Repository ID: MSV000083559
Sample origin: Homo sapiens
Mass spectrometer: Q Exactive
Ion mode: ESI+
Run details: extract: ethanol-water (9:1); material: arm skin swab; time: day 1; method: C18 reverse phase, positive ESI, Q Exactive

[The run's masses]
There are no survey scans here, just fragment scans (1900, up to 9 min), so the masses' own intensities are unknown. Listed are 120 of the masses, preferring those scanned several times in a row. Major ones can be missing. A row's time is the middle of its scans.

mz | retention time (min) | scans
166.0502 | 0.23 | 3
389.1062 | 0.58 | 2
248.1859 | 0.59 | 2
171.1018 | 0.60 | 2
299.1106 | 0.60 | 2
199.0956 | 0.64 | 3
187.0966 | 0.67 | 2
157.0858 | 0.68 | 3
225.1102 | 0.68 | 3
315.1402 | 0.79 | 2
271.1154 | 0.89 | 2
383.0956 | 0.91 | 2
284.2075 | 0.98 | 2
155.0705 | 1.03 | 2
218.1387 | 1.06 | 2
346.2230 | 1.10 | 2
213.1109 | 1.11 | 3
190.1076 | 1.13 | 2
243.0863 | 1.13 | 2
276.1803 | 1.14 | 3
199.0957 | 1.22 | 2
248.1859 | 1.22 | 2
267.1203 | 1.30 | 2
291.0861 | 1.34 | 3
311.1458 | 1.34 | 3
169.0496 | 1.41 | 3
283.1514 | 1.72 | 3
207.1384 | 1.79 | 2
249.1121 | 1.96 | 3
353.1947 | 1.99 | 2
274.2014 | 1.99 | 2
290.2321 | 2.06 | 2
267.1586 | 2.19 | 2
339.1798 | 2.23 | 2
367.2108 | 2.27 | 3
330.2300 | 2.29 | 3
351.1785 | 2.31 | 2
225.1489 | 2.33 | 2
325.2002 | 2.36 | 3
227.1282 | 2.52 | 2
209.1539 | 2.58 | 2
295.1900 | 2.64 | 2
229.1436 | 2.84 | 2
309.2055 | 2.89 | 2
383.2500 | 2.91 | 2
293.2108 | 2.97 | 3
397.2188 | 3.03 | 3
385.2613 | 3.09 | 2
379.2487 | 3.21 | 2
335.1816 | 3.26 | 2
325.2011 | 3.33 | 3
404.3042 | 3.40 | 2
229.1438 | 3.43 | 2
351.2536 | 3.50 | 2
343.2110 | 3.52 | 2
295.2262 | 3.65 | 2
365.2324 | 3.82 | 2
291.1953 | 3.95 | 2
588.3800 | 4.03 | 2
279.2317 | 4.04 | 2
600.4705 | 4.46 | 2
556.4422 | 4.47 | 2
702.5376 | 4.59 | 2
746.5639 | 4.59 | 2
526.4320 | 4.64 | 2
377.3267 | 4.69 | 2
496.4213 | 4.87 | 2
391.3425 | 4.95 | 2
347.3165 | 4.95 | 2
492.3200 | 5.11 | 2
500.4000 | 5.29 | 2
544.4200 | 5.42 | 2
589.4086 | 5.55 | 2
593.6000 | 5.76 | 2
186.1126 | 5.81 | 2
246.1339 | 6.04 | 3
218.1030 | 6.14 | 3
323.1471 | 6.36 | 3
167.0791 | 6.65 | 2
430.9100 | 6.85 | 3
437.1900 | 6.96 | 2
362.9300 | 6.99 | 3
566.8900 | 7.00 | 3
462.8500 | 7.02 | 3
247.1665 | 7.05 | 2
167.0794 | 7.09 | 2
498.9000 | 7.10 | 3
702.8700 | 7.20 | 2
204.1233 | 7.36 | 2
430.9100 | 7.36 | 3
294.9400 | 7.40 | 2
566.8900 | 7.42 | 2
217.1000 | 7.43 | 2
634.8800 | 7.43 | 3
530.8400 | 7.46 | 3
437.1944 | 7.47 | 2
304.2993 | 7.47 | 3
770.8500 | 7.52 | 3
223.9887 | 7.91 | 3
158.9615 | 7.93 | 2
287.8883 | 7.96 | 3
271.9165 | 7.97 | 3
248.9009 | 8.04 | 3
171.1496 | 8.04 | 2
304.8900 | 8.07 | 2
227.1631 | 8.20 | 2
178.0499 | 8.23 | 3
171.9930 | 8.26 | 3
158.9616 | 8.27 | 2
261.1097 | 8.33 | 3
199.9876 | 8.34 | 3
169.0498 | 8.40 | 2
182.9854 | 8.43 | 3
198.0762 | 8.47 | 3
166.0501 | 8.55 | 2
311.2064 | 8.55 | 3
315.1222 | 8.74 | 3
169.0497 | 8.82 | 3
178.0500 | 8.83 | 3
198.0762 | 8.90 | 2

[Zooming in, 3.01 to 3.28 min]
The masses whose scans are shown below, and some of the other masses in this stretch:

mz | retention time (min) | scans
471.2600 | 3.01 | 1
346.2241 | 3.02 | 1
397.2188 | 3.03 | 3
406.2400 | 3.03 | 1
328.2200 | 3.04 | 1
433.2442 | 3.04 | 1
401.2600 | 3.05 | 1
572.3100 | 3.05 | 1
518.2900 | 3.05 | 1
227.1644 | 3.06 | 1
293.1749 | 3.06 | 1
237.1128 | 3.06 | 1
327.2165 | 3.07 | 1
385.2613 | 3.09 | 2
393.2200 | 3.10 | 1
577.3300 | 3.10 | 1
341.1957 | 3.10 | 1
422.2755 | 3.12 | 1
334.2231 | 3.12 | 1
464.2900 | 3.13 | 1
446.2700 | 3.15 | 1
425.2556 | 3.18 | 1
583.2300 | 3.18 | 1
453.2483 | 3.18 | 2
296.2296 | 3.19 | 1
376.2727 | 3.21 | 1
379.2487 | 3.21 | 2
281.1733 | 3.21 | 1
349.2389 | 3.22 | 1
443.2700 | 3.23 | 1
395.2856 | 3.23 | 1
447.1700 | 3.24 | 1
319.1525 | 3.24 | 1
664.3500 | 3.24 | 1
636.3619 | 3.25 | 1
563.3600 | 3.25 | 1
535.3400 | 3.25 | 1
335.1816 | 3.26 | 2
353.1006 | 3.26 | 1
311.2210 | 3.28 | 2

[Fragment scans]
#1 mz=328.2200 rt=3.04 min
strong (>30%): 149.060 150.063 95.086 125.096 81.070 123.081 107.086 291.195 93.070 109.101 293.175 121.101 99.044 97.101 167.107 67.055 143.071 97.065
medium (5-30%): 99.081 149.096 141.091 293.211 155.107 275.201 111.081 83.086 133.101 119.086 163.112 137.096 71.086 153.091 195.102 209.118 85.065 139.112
Ion formula C18H31O5+; adduct and structure open. What was isolated is the M+1 isotope of that ion.

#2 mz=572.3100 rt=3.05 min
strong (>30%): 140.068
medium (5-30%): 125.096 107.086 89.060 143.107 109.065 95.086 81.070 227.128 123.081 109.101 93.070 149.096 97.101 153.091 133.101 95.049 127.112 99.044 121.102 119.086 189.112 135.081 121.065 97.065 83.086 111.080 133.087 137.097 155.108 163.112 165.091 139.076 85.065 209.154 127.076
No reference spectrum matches. No formula scored well. Fragments with one fitting formula: 155.108 C9H15O2+, 143.107 C8H15O2+, 137.097 C9H13O+, 133.101 C10H13+, 133.087 C6H13O3+, 119.086 C9H11+, 109.101 C8H13+, 107.086 C8H11+, 97.101 C7H13+, 95.086 C7H11+, 93.070 C7H9+, 89.060 C4H9O2+, 83.086 C6H11+, 81.070 C6H9+.

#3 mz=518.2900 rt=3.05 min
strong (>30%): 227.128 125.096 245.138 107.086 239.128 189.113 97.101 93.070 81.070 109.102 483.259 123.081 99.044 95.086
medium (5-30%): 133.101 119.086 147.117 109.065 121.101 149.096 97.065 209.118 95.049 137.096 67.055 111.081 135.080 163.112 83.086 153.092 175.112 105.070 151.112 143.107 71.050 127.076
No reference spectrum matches. Ranked ion formulas (unconfirmed): C32H40NO5+ 0.30. Fragments with one fitting formula: 147.117 C11H15+, 133.101 C10H13+, 119.086 C9H11+, 109.102 C8H13+, 107.086 C8H11+, 105.070 C8H9+, 97.101 C7H13+, 95.086 C7H11+, 93.070 C7H9+, 83.086 C6H11+, 81.070 C6H9+, 71.050 C4H7O+, 67.055 C5H7+.

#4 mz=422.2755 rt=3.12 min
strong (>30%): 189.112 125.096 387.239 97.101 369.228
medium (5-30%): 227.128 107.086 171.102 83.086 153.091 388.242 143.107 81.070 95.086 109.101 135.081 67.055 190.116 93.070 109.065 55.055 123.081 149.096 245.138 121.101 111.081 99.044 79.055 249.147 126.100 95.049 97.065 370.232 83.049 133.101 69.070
C20H40NO8+; most likely C20H36O8 as [M+NH4]+. No structure assigned.
Peak formulas, by exact mass:
67.055 C5H7+
69.070 C5H9+
79.055 C6H7+
81.070 C6H9+
83.049 C5H7O+
83.086 C6H11+
93.070 C7H9+
95.049 C6H7O+
95.086 C7H11+
97.065 C6H9O+
97.101 C7H13+
99.044 C5H7O2+
107.086 C8H11+
109.065 C7H9O+
109.101 C8H13+
111.081 C7H11O+
133.101 C10H13+
135.081 C9H11O+
143.107 C8H15O2+
149.096 C10H13O+
153.091 C9H13O2+
171.102 C9H15O3+
189.112 C9H17O4+
227.128 C12H19O4+
245.138 C12H21O5+
369.228 C20H33O6+
387.239 C20H35O7+

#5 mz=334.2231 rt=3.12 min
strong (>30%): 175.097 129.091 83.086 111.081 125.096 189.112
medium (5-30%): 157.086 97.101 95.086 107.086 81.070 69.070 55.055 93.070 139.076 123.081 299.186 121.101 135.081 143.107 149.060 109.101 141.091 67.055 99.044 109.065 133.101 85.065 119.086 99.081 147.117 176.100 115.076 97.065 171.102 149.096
C16H32NO6+; most likely C16H28O6 as [M+NH4]+. No structure assigned.
Peak formulas, by exact mass:
55.055 C4H7+
67.055 C5H7+
69.070 C5H9+
81.070 C6H9+
83.086 C6H11+
85.065 C5H9O+
93.070 C7H9+
95.086 C7H11+
97.065 C6H9O+
97.101 C7H13+
99.044 C5H7O2+
99.081 C6H11O+
107.086 C8H11+
109.065 C7H9O+
109.101 C8H13+
111.081 C7H11O+
115.076 C6H11O2+
119.086 C9H11+
129.091 C7H13O2+
133.101 C10H13+
135.081 C9H11O+
139.076 C8H11O2+
141.091 C8H13O2+
143.107 C8H15O2+
147.117 C11H15+
149.060 C9H9O2+
149.096 C10H13O+
157.086 C8H13O3+
171.102 C9H15O3+
175.097 C8H15O4+
189.112 C9H17O4+
299.186 C16H27O5+

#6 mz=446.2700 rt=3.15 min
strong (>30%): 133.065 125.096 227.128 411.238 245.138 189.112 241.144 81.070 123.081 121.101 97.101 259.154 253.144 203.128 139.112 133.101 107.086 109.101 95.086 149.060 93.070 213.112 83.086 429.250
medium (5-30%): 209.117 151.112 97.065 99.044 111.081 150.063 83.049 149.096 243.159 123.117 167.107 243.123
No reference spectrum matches. No formula scored well. Fragments with one fitting formula: 133.101 C10H13+, 123.117 C9H15+, 109.101 C8H13+, 107.086 C8H11+, 97.101 C7H13+, 95.086 C7H11+, 93.070 C7H9+, 83.086 C6H11+, 81.070 C6H9+.

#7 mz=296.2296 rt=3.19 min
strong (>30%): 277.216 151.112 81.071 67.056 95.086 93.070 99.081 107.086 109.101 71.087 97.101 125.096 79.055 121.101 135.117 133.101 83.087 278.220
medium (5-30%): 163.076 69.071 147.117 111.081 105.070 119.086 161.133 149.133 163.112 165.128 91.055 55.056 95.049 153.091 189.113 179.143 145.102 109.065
A weak lead: FA 18:3;O, C18H30O3, [M+H]+. What was isolated is the M+1 isotope of that ion.

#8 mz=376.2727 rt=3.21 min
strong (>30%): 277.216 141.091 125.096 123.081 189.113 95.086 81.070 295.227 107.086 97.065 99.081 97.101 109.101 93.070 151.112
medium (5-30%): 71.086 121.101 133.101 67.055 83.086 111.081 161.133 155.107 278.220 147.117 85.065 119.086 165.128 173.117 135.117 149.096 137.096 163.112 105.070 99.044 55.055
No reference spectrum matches. No formula scored well. Fragments with one fitting formula: 161.133 C12H17+, 147.117 C11H15+, 135.117 C10H15+, 133.101 C10H13+, 119.086 C9H11+, 109.101 C8H13+, 107.086 C8H11+, 105.070 C8H9+, 97.101 C7H13+, 95.086 C7H11+, 93.070 C7H9+, 83.086 C6H11+, 81.070 C6H9+, 71.086 C5H11+, 67.055 C5H7+, 55.055 C4H7+.

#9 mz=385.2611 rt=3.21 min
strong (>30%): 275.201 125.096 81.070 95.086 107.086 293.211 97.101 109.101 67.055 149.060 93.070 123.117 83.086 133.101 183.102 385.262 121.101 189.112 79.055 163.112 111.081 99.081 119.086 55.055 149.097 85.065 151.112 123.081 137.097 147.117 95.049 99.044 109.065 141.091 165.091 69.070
Best ion formula, uncertain: C21H37O6+.
Peak formulas, by exact mass:
55.055 C4H7+
67.055 C5H7+
69.070 C5H9+
79.055 C6H7+
81.070 C6H9+
83.086 C6H11+
85.065 C5H9O+
93.070 C7H9+
95.049 C6H7O+
95.086 C7H11+
97.101 C7H13+
99.044 C5H7O2+
99.081 C6H11O+
107.086 C8H11+
109.065 C7H9O+
109.101 C8H13+
111.081 C7H11O+
119.086 C9H11+
123.117 C9H15+
133.101 C10H13+
137.097 C9H13O+
141.091 C8H13O2+
147.117 C11H15+
149.060 C9H9O2+
149.097 C10H13O+
151.112 C10H15O+
163.112 C11H15O+
165.091 C10H13O2+
183.102 C10H15O3+
189.112 C9H17O4+
275.201 C18H27O2+
293.211 C18H29O3+
385.262 precursor

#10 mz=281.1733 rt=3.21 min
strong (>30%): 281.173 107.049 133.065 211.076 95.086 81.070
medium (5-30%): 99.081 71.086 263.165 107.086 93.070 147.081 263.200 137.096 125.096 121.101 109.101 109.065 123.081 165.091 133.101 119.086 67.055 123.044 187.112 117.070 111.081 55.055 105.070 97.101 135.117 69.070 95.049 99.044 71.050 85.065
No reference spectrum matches. No formula scored well. Fragments with one fitting formula: 135.117 C10H15+, 133.101 C10H13+, 119.086 C9H11+, 117.070 C9H9+, 109.101 C8H13+, 107.086 C8H11+, 105.070 C8H9+, 97.101 C7H13+, 95.086 C7H11+, 93.070 C7H9+, 81.070 C6H9+, 71.086 C5H11+, 71.050 C4H7O+, 69.070 C5H9+, 67.055 C5H7+, 55.055 C4H7+.

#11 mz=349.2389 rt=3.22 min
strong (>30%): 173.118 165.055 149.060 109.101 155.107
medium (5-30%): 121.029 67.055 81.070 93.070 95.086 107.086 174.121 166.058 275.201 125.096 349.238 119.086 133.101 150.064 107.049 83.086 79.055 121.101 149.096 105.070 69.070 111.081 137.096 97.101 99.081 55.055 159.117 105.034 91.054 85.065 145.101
Ion formula C21H33O4+; adduct and structure open. A better scan would help confirm this.
Peak formulas, by exact mass:
55.055 C4H7+
67.055 C5H7+
69.070 C5H9+
79.055 C6H7+
81.070 C6H9+
83.086 C6H11+
85.065 C5H9O+
91.054 C7H7+
93.070 C7H9+
95.086 C7H11+
97.101 C7H13+
99.081 C6H11O+
105.034 C7H5O+
105.070 C8H9+
107.049 C7H7O+
107.086 C8H11+
109.101 C8H13+
111.081 C7H11O+
119.086 C9H11+
121.029 C7H5O2+
133.101 C10H13+
137.096 C9H13O+
145.101 C11H13+
149.060 C9H9O2+
149.096 C10H13O+
155.107 C9H15O2+
159.117 C12H15+
165.055 C9H9O3+
173.118 C9H17O3+
275.201 C18H27O2+
349.238 precursor

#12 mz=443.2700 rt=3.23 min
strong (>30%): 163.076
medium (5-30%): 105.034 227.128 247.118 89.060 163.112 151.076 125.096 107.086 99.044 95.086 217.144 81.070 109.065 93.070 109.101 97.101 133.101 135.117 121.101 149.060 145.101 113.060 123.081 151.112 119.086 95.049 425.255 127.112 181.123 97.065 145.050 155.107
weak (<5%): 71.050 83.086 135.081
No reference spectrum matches. No formula scored well. Fragments with one fitting formula: 145.101 C11H13+, 135.117 C10H15+, 133.101 C10H13+, 119.086 C9H11+, 109.101 C8H13+, 107.086 C8H11+, 97.101 C7H13+, 95.086 C7H11+, 93.070 C7H9+, 89.060 C4H9O2+, 81.070 C6H9+.

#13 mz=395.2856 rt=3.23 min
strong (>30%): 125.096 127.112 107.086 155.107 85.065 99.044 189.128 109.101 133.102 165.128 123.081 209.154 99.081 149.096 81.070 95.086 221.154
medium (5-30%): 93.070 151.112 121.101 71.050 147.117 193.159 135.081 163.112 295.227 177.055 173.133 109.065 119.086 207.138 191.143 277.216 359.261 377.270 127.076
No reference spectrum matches. No formula scored well. Fragments with one fitting formula: 173.133 C13H17+, 147.117 C11H15+, 133.102 C10H13+, 119.086 C9H11+, 109.101 C8H13+, 107.086 C8H11+, 95.086 C7H11+, 93.070 C7H9+, 81.070 C6H9+, 71.050 C4H7O+.

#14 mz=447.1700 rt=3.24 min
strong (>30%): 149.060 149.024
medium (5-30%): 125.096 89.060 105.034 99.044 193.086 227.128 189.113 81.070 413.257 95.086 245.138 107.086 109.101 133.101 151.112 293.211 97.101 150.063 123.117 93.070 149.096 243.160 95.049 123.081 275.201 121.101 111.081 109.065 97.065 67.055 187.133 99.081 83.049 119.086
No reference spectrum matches. No formula scored well. Fragments with one fitting formula: 133.101 C10H13+, 123.117 C9H15+, 119.086 C9H11+, 109.101 C8H13+, 107.086 C8H11+, 97.101 C7H13+, 95.086 C7H11+, 93.070 C7H9+, 89.060 C4H9O2+, 81.070 C6H9+, 67.055 C5H7+.

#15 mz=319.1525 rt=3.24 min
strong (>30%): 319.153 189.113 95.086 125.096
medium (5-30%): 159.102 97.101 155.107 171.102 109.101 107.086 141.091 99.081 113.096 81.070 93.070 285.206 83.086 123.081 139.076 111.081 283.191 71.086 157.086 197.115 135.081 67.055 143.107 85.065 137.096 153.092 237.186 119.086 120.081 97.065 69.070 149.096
C16H24NaO5+; most likely C16H24O5 as [M+Na]+. No structure assigned. A better scan would help confirm this.
Peak formulas, by exact mass:
67.055 C5H7+
69.070 C5H9+
71.086 C5H11+
81.070 C6H9+
83.086 C6H11+
85.065 C5H9O+
93.070 C7H9+
95.086 C7H11+
97.065 C6H9O+
97.101 C7H13+
99.081 C6H11O+
107.086 C8H11+
109.101 C8H13+
111.081 C7H11O+
113.096 C7H13O+
119.086 C9H11+
135.081 C9H11O+
137.096 C9H13O+
139.076 C8H11O2+
141.091 C8H13O2+
143.107 C8H15O2+
149.096 C10H13O+
153.092 C9H13O2+
155.107 C9H15O2+
157.086 C8H13O3+
159.102 C8H15O3+
171.102 C9H15O3+
189.113 C9H17O4+
197.115 C9H18NaO3+
319.153 precursor

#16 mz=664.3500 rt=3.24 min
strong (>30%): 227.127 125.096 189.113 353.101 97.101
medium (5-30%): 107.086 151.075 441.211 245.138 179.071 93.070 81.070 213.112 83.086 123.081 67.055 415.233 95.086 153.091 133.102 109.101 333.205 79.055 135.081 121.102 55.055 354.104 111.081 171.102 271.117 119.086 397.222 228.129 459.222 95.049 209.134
Best ion formula, uncertain: C31H54NO14+.
Peak formulas, by exact mass:
55.055 C4H7+
67.055 C5H7+
79.055 C6H7+
81.070 C6H9+
83.086 C6H11+
93.070 C7H9+
95.049 C6H7O+
95.086 C7H11+
97.101 C7H13+
107.086 C8H11+
109.101 C8H13+
111.081 C7H11O+
119.086 C9H11+
133.102 C10H13+
135.081 C9H11O+
151.075 C9H11O2+
153.091 C9H13O2+
171.102 C9H15O3+
179.071 C10H11O3+
189.113 C9H17O4+
209.134 C16H17+
213.112 C11H17O4+
227.127 C12H19O4+
245.138 C12H21O5+
271.117 C13H19O6+
333.205 C20H29O4+
353.101 C20H17O6+
397.222 C21H33O7+
415.233 C21H35O8+
441.211 C22H33O9+
459.222 C22H35O10+

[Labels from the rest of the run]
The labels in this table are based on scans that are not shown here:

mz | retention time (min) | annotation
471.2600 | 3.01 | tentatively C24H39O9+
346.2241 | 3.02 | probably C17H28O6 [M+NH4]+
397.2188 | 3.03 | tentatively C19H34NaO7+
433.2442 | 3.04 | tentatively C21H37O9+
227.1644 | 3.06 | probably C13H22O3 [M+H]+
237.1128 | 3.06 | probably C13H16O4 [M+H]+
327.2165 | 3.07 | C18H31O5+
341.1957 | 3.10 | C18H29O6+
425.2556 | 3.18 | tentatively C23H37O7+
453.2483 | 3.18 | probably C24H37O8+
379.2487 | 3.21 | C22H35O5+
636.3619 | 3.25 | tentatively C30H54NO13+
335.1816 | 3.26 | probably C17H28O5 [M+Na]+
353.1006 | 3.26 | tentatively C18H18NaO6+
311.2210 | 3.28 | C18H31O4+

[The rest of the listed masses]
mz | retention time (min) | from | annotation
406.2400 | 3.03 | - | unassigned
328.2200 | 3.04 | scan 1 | perhaps an isotope peak of C18H31O5+
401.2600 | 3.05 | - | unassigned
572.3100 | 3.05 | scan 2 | unassigned
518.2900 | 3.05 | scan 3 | unassigned
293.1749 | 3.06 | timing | probably [M+H-2H2O]+ of the molecule that gives 346.2241 (C17H28O6)
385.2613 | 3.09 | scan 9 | tentatively C21H37O6+
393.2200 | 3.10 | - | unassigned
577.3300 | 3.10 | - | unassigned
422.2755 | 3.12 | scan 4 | probably C20H36O8 [M+NH4]+
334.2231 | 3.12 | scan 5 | probably C16H28O6 [M+NH4]+
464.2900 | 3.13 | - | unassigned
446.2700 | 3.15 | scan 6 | unassigned
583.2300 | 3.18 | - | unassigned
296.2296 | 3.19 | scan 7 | perhaps an isotope peak of C18H31O3+
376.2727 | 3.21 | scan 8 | unassigned
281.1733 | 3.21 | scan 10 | unassigned
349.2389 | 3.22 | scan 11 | probably C21H33O4+
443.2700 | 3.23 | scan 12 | unassigned
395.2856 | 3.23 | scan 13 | unassigned
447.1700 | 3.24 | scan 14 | unassigned
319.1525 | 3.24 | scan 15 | probably C16H24O5 [M+Na]+
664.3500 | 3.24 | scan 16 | tentatively C31H54NO14+
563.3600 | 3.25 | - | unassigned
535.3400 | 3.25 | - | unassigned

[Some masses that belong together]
- At 3.02 min, 2 masses probably come from one molecule, C17H28O6: 346.2241 [M+NH4]+ and 293.1749 [M+H-2H2O]+.